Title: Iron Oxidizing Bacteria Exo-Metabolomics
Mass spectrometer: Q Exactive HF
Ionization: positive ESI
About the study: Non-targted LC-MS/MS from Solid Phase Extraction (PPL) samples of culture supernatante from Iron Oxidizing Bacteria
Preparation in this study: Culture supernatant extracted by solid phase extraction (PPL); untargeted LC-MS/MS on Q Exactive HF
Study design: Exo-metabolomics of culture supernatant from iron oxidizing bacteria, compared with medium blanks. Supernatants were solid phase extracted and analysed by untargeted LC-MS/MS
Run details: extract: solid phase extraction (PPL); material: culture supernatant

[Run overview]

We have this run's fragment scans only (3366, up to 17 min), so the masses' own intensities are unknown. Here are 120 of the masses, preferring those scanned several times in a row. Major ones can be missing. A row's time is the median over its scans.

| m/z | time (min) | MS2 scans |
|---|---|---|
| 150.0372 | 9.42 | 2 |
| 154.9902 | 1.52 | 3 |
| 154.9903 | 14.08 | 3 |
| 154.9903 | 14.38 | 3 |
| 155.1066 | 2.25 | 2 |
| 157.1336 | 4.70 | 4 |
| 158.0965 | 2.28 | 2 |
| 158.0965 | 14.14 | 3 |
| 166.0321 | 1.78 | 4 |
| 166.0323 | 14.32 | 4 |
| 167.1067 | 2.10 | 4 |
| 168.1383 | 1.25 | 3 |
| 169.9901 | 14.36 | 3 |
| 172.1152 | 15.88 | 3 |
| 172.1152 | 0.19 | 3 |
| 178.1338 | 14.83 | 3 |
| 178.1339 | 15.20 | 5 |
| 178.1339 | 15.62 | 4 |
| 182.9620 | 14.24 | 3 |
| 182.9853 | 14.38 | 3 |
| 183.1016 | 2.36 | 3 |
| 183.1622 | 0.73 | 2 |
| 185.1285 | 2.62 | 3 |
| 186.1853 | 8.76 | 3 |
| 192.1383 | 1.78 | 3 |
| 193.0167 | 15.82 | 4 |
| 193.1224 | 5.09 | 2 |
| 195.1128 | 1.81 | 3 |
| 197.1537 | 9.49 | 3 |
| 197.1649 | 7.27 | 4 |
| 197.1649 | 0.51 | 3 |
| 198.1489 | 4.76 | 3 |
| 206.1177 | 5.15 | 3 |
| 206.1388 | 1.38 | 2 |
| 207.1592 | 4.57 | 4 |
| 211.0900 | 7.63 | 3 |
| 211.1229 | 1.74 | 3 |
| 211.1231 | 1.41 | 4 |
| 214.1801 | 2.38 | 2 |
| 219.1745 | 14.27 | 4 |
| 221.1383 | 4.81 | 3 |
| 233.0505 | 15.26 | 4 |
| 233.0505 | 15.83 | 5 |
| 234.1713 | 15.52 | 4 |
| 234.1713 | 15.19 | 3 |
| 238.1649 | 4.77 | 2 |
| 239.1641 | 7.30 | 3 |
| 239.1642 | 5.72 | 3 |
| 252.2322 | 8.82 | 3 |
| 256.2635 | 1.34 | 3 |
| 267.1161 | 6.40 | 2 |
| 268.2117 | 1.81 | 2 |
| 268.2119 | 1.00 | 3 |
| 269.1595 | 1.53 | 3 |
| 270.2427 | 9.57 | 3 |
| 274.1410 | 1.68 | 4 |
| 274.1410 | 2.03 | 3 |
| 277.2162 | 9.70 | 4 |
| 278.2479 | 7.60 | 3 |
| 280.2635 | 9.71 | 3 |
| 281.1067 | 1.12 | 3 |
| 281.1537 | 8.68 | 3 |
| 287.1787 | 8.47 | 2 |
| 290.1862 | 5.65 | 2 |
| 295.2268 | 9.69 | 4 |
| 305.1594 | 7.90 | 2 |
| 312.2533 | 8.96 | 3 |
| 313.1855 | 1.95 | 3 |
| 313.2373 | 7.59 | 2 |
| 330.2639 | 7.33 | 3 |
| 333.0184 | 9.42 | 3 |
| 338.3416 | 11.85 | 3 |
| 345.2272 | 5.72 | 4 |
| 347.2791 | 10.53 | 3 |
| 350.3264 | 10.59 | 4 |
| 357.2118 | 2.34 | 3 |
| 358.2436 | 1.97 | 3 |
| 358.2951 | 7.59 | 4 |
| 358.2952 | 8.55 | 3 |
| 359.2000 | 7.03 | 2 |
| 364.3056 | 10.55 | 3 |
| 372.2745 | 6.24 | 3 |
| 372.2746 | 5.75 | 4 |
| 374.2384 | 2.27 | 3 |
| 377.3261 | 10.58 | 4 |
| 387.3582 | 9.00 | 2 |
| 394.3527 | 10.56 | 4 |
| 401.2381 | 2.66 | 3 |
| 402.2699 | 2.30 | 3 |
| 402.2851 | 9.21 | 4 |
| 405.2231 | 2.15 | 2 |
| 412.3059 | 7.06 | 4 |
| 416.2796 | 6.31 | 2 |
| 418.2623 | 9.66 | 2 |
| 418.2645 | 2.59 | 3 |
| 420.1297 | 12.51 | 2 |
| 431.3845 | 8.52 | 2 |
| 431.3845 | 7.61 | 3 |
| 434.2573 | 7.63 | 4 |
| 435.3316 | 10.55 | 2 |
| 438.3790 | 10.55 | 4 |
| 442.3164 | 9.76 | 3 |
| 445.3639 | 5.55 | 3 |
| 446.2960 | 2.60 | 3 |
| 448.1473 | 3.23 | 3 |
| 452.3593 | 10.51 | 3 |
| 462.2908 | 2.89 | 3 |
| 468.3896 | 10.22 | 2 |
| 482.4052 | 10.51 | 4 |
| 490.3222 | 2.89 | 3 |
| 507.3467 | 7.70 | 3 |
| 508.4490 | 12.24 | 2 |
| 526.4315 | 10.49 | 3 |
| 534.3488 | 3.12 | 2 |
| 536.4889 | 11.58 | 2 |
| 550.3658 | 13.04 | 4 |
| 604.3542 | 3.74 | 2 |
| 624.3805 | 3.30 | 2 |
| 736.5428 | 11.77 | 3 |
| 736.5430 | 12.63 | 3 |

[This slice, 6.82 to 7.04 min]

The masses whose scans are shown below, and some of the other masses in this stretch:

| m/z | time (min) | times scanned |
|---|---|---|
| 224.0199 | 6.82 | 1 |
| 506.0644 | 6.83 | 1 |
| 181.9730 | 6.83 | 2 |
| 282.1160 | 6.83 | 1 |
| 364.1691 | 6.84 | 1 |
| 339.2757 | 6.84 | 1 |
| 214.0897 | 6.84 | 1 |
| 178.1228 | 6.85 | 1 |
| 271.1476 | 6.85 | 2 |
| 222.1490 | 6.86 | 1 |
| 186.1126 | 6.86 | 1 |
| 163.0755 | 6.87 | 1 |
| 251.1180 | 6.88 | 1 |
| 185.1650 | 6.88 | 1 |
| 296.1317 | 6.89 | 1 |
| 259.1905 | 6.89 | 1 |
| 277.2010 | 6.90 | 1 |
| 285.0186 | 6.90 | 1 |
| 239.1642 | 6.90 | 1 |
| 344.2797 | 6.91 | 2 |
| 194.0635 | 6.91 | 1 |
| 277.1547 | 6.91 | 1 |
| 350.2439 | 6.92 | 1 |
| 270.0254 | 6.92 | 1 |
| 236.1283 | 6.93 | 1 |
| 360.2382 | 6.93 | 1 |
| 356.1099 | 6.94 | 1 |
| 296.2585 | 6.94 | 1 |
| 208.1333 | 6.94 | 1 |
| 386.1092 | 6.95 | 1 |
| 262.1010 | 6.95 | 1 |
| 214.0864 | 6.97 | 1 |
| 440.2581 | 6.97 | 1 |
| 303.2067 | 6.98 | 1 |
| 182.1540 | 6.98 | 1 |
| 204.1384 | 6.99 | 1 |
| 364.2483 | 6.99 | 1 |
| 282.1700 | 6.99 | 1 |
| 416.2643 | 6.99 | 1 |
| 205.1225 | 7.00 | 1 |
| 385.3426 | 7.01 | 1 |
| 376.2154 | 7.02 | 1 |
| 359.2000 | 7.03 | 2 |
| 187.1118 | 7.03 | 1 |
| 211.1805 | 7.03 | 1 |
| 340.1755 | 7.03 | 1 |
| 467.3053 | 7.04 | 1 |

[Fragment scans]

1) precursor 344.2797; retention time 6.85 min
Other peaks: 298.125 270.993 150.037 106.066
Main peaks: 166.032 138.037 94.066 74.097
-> Ion formula probably C19H38NO4+. Some main peaks are unassigned, so the spectrum may be mixed.

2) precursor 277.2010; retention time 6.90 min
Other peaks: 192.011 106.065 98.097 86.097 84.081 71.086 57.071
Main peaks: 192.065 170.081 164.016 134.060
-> The ion is C14H29O5+. This ion alone may not settle the call. Some main peaks are unassigned, so the spectrum may be mixed.

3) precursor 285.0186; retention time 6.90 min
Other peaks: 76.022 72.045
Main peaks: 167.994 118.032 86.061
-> [M+H]+ of C11H12N2OS3: 2-(Morpholinodithio)benzothiazole, c1ccc2sc(SSN3CCOCC3)nc2c1. Estimated probability 0.93. Likely class: Benzothiazoles.
Candidates for C11H12N2OS3 [M+H]+, with the chance of each:
- 2-(Morpholinodithio)benzothiazole, c1ccc2sc(SSN3CCOCC3)nc2c1 93%
- other 7%
Peak formulas, by exact mass:
- 72.045: C3H6NO+
- 76.022: C2H6NS+
- 86.061: C4H8NO+ (*N1CCOCC1)
- 118.032: C4H8NOS+ (*SN1CCOCC1)
- 167.994: C7H6NS2+ (*Sc1nc2ccccc2s1)

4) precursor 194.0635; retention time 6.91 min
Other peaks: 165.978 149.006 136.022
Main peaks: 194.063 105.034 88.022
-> Ion C10H12NOS+, likely [M+H]+ of C10H11NOS; structure open. Estimated probability 0.85.
Candidates for C10H11NOS [M+H]+, with the chance of each:
- N,N-dimethyl-2-oxo-2-phenylethanethioamide, CN(C)C(=S)C(=O)c1ccccc1 36%
- other 64%
Peak formulas, by exact mass:
- 88.022: C3H6NS+
- 105.034: C7H5O+
- 136.022: C7H6NS+
- 149.006: C8H5OS+
- 194.063: C10H12NOS+ precursor

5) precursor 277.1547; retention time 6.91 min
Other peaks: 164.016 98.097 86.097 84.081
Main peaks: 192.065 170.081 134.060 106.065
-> Ion C15H21N2O3+, likely [M+H]+ of C15H20N2O3; structure open. Estimated probability 0.99.
Candidates for C15H20N2O3 [M+H]+, with the chance of each:
- CN(C(=O)OCC(=O)N1CCCCC1)c1ccccc1 (in silico) 14%
- other 86%
Peak formulas, by exact mass:
- 84.081: C5H10N+
- 86.097: C5H12N+
- 98.097: C6H12N+
- 106.065: C7H8N+
- 134.060: C8H8NO+
- 170.081: C8H12NO3+
- 192.065: C10H10NO3+

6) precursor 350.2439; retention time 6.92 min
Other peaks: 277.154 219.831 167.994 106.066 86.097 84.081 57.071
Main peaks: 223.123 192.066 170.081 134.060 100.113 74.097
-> Formula candidates: C19H32N3O3+ 0.79. Top candidate: [M+H]+ of C19H31N3O3. If C19H32N3O3+: fragments: 192.066 C10H10NO3+, 170.081 C8H12NO3+, 134.060 C8H8NO+, 106.066 C7H8N+, 100.113 C6H14N+, 86.097 C5H12N+, 84.081 C5H10N+, 74.097 C4H12N+, 57.071 C4H9+. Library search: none.

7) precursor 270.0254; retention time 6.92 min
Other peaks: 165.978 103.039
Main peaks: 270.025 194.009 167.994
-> The ion is C11H12NO3S2+. Estimated probability 1.00. Likely class: Benzothiazoles.
Peak formulas, by exact mass:
- 103.039: C4H7O3+
- 165.978: C7H4NS2+
- 167.994: C7H6NS2+
- 194.009: C9H8NS2+
- 270.025: C11H12NO3S2+ precursor

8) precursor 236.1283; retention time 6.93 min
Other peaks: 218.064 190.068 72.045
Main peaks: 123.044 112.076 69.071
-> Ion C13H18NO3+, likely [M+H]+ of C13H17NO3; structure open. Estimated probability 0.86.
Peak formulas, by exact mass:
- 69.071: C5H9+
- 72.045: C3H6NO+
- 112.076: C6H10NO+
- 123.044: C7H7O2+

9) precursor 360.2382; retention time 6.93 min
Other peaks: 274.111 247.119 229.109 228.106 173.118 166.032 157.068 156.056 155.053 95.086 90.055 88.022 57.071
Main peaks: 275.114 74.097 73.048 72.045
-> Ion C18H34NO6+, likely [M+H]+ of C18H33NO6; structure open. Estimated probability 0.76.
Candidates for C18H33NO6 [M+H]+, with the chance of each:
- OCC1NC(C(O)CCCCC2CCCC3(CCCO3)O2)C(O)C1O 29%
- CCC(C(=O)OC(C)(C)C)N(C(=O)OC(C)(C)C)C(=O)OC(C)(C)C 12%
- OCC1NC(C(O)CCCC2CCCC3(CCCCO3)O2)C(O)C1O 8%
- other 51%
Peak formulas, by exact mass:
- 57.071: C4H9+
- 72.045: C3H6NO+
- 74.097: C4H12N+
- 90.055: C3H8NO2+
- 95.086: C7H11+
- 173.118: C9H17O3+
- 247.119: C11H19O6+

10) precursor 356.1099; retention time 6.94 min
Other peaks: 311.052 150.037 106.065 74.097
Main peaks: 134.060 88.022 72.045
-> Formula candidates: C15H22N3O3S2+ 0.67. Top candidate: [M+H]+ of C15H21N3O3S2. If C15H22N3O3S2+: peaks explained: 311.052 C13H15N2O3S2+, 150.037 C8H8NS+, 134.060 C8H8NO+, 106.065 C7H8N+, 88.022 C3H6NS+, 74.097 C4H12N+, 72.045 C3H6NO+. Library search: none.

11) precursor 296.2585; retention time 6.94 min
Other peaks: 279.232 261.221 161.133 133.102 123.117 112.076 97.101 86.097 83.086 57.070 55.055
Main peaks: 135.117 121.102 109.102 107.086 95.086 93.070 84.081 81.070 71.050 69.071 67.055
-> The ion is C18H34NO2+. Estimated probability 0.98.
Peak formulas, by exact mass:
- 55.055: C4H7+
- 57.070: C4H9+
- 67.055: C5H7+
- 69.071: C5H9+
- 71.050: C4H7O+
- 81.070: C6H9+
- 83.086: C6H11+
- 84.081: C5H10N+
- 86.097: C5H12N+
- 93.070: C7H9+
- 95.086: C7H11+
- 97.101: C7H13+
- 107.086: C8H11+
- 109.102: C8H13+
- 112.076: C6H10NO+
- 121.102: C9H13+
- 123.117: C9H15+
- 133.102: C10H13+
- 135.117: C10H15+
- 161.133: C12H17+
- 261.221: C18H29O+

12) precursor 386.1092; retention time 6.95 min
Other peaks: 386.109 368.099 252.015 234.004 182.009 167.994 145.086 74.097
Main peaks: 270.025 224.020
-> Formula candidates: C16H20NO10+ 0.69; C17H24NO5S2+ 0.11. Top candidate: [M+H]+ of C16H19NO10. If C16H20NO10+: fragment formulas: 368.099 C16H18NO9+, 270.025 C10H8NO8+, 252.015 C10H6NO7+, 224.020 C9H6NO6+, 182.009 C7H4NO5+, 145.086 C7H13O3+, 74.097 C4H12N+. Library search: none.

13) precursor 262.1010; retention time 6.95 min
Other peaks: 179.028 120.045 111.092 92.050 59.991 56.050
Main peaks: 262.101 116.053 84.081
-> Ion C13H16N3OS+, likely [M+H]+ of C13H15N3OS; structure open. Estimated probability 0.95.
Peak formulas, by exact mass:
- 56.050: C3H6N+
- 59.991: CH2NS+
- 84.081: C5H10N+
- 92.050: C6H6N+
- 111.092: C6H11N2+
- 116.053: C5H10NS+
- 120.045: C7H6NO+
- 179.028: C8H7N2OS+
- 262.101: C13H16N3OS+ precursor

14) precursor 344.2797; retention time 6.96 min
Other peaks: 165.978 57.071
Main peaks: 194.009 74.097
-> Ion formula probably C19H38NO4+. Estimated probability 0.82.
Peak formulas, by exact mass:
- 57.071: C4H9+
- 74.097: C4H12N+

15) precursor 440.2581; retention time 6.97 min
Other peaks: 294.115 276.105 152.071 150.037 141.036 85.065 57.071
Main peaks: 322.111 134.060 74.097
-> Fragments with one fitting formula: 152.071 C8H10NO2+, 134.060 C8H8NO+, 85.065 C5H9O+, 74.097 C4H12N+. Formula candidates: C22H38N3O4S+ 0.25. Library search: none.

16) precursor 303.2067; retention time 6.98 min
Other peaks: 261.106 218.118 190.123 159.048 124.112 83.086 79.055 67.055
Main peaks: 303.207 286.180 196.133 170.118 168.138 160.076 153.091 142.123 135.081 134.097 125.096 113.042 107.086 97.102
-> The ion is C18H27N2O2+. Estimated probability 0.97.
Peak formulas, by exact mass:
- 67.055: C5H7+
- 79.055: C6H7+
- 83.086: C6H11+
- 97.102: C7H13+
- 107.086: C8H11+
- 124.112: C8H14N+
- 125.096: C8H13O+
- 134.097: C9H12N+
- 135.081: C9H11O+
- 142.123: C8H16NO+
- 153.091: C9H13O2+
- 160.076: C10H10NO+
- 168.138: C10H18NO+
- 170.118: C9H16NO2+
- 190.123: C12H16NO+
- 196.133: C11H18NO2+
- 218.118: C13H16NO2+
- 286.180: C18H24NO2+
- 303.207: C18H27N2O2+ precursor

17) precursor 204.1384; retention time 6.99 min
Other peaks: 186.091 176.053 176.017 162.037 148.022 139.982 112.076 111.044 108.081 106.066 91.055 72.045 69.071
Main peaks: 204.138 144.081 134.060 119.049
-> Ion formula probably C13H18NO+. Estimated probability 0.87.
Peak formulas, by exact mass:
- 69.071: C5H9+
- 72.045: C3H6NO+
- 91.055: C7H7+
- 106.066: C7H8N+
- 108.081: C7H10N+
- 112.076: C6H10NO+
- 119.049: C8H7O+
- 134.060: C8H8NO+
- 144.081: C10H10N+
- 204.138: C13H18NO+ precursor

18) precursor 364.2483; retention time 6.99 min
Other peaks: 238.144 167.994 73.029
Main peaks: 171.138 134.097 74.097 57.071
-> The ion is C21H34NO4+. Estimated probability 0.98.
Peak formulas, by exact mass:
- 57.071: C4H9+
- 73.029: C3H5O2+
- 74.097: C4H12N+
- 134.097: C9H12N+
- 171.138: C10H19O2+
- 238.144: C13H20NO3+

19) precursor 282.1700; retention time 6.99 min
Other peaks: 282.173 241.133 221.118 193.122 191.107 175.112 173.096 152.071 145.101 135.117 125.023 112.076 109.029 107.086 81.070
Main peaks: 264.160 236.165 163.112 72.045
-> The ion is C15H24NO4+. Estimated probability 1.00.
Peak formulas, by exact mass:
- 72.045: C3H6NO+
- 81.070: C6H9+
- 107.086: C8H11+
- 109.029: C6H5O2+
- 112.076: C6H10NO+
- 125.023: C6H5O3+
- 135.117: C10H15+
- 145.101: C11H13+
- 152.071: C8H10NO2+
- 163.112: C11H15O+
- 173.096: C12H13O+
- 175.112: C12H15O+
- 191.107: C12H15O2+
- 193.122: C12H17O2+
- 221.118: C13H17O3+
- 236.165: C14H22NO2+
- 264.160: C15H22NO3+
- 282.173: C15H24NO4+ precursor

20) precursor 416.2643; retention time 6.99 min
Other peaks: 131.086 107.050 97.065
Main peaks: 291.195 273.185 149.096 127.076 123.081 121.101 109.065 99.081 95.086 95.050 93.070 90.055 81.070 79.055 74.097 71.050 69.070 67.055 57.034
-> The ion is C21H38NO7+. Estimated probability 1.00.
Peak formulas, by exact mass:
- 57.034: C3H5O+
- 67.055: C5H7+
- 69.070: C5H9+
- 71.050: C4H7O+
- 74.097: C4H12N+
- 79.055: C6H7+
- 81.070: C6H9+
- 90.055: C3H8NO2+
- 93.070: C7H9+
- 95.050: C6H7O+
- 95.086: C7H11+
- 97.065: C6H9O+
- 99.081: C6H11O+
- 107.050: C7H7O+
- 109.065: C7H9O+
- 121.101: C9H13+
- 123.081: C8H11O+
- 127.076: C7H11O2+
- 131.086: C10H11+
- 149.096: C10H13O+
- 273.185: C18H25O2+

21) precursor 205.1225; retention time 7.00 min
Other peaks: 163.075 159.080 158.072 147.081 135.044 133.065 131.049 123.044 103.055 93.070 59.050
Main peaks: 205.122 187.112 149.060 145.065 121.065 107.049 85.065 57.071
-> The ion is C13H17O2+. Estimated probability 1.00.
Peak formulas, by exact mass:
- 57.071: C4H9+
- 59.050: C3H7O+
- 85.065: C5H9O+
- 93.070: C7H9+
- 103.055: C8H7+
- 107.049: C7H7O+
- 121.065: C8H9O+
- 123.044: C7H7O2+
- 131.049: C9H7O+
- 133.065: C9H9O+
- 135.044: C8H7O2+
- 145.065: C10H9O+
- 147.081: C10H11O+
- 149.060: C9H9O2+
- 159.080: C11H11O+
- 163.075: C10H11O2+
- 187.112: C13H15O+
- 205.122: C13H17O2+ precursor

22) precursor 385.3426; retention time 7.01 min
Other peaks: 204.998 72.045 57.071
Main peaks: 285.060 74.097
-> Fragments with one fitting formula: 74.097 C4H12N+, 72.045 C3H6NO+. Formula candidates: C22H45N2O3+ 0.46. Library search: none.

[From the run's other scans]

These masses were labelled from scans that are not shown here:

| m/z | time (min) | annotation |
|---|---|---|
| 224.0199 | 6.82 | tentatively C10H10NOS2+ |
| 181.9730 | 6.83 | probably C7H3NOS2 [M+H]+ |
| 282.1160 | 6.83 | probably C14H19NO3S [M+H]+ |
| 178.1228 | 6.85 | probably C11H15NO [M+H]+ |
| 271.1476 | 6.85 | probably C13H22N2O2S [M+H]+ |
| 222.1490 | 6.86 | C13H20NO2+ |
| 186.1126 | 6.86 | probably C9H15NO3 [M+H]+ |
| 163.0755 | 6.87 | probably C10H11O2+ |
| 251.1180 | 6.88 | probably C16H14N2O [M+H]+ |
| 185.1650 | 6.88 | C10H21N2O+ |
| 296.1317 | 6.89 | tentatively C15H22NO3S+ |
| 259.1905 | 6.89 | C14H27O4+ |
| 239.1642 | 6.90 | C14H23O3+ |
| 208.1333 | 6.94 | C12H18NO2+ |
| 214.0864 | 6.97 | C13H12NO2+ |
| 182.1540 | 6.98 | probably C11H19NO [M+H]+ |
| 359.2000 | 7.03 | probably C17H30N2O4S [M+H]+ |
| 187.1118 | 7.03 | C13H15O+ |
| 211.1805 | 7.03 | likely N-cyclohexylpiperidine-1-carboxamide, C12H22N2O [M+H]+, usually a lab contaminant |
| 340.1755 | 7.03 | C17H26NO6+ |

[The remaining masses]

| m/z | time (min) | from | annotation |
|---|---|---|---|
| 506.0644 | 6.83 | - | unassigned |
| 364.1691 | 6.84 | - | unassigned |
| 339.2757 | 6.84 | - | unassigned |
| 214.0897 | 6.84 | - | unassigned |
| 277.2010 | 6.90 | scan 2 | probably C14H29O5+ (the spectrum may be mixed) |
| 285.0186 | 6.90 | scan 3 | 2-(Morpholinodithio)benzothiazole, C11H12N2OS3 [M+H]+, usually a lab contaminant |
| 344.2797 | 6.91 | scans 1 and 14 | tentatively C19H38NO4+ (the spectrum may be mixed) |
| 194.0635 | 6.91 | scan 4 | probably C10H11NOS [M+H]+ |
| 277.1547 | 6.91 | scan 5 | probably C15H20N2O3 [M+H]+ |
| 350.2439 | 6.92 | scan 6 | unassigned |
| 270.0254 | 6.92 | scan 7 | C11H12NO3S2+ |
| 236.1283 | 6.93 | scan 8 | probably C13H17NO3 [M+H]+ |
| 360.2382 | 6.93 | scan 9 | probably C18H33NO6 [M+H]+ |
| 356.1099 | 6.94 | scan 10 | unassigned |
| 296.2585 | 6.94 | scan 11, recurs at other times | C18H34NO2+ (perhaps background, or a peak's tail) |
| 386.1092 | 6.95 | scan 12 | unassigned |
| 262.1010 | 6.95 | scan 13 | probably C13H15N3OS [M+H]+ |
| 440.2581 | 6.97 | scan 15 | unassigned |
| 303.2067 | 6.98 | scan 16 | C18H27N2O2+ |
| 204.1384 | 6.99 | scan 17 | tentatively C13H18NO+ |
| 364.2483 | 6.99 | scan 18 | C21H34NO4+ |
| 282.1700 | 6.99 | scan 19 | C15H24NO4+ |
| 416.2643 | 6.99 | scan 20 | C21H38NO7+ |
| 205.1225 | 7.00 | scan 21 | C13H17O2+ |
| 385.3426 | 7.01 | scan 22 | unassigned |
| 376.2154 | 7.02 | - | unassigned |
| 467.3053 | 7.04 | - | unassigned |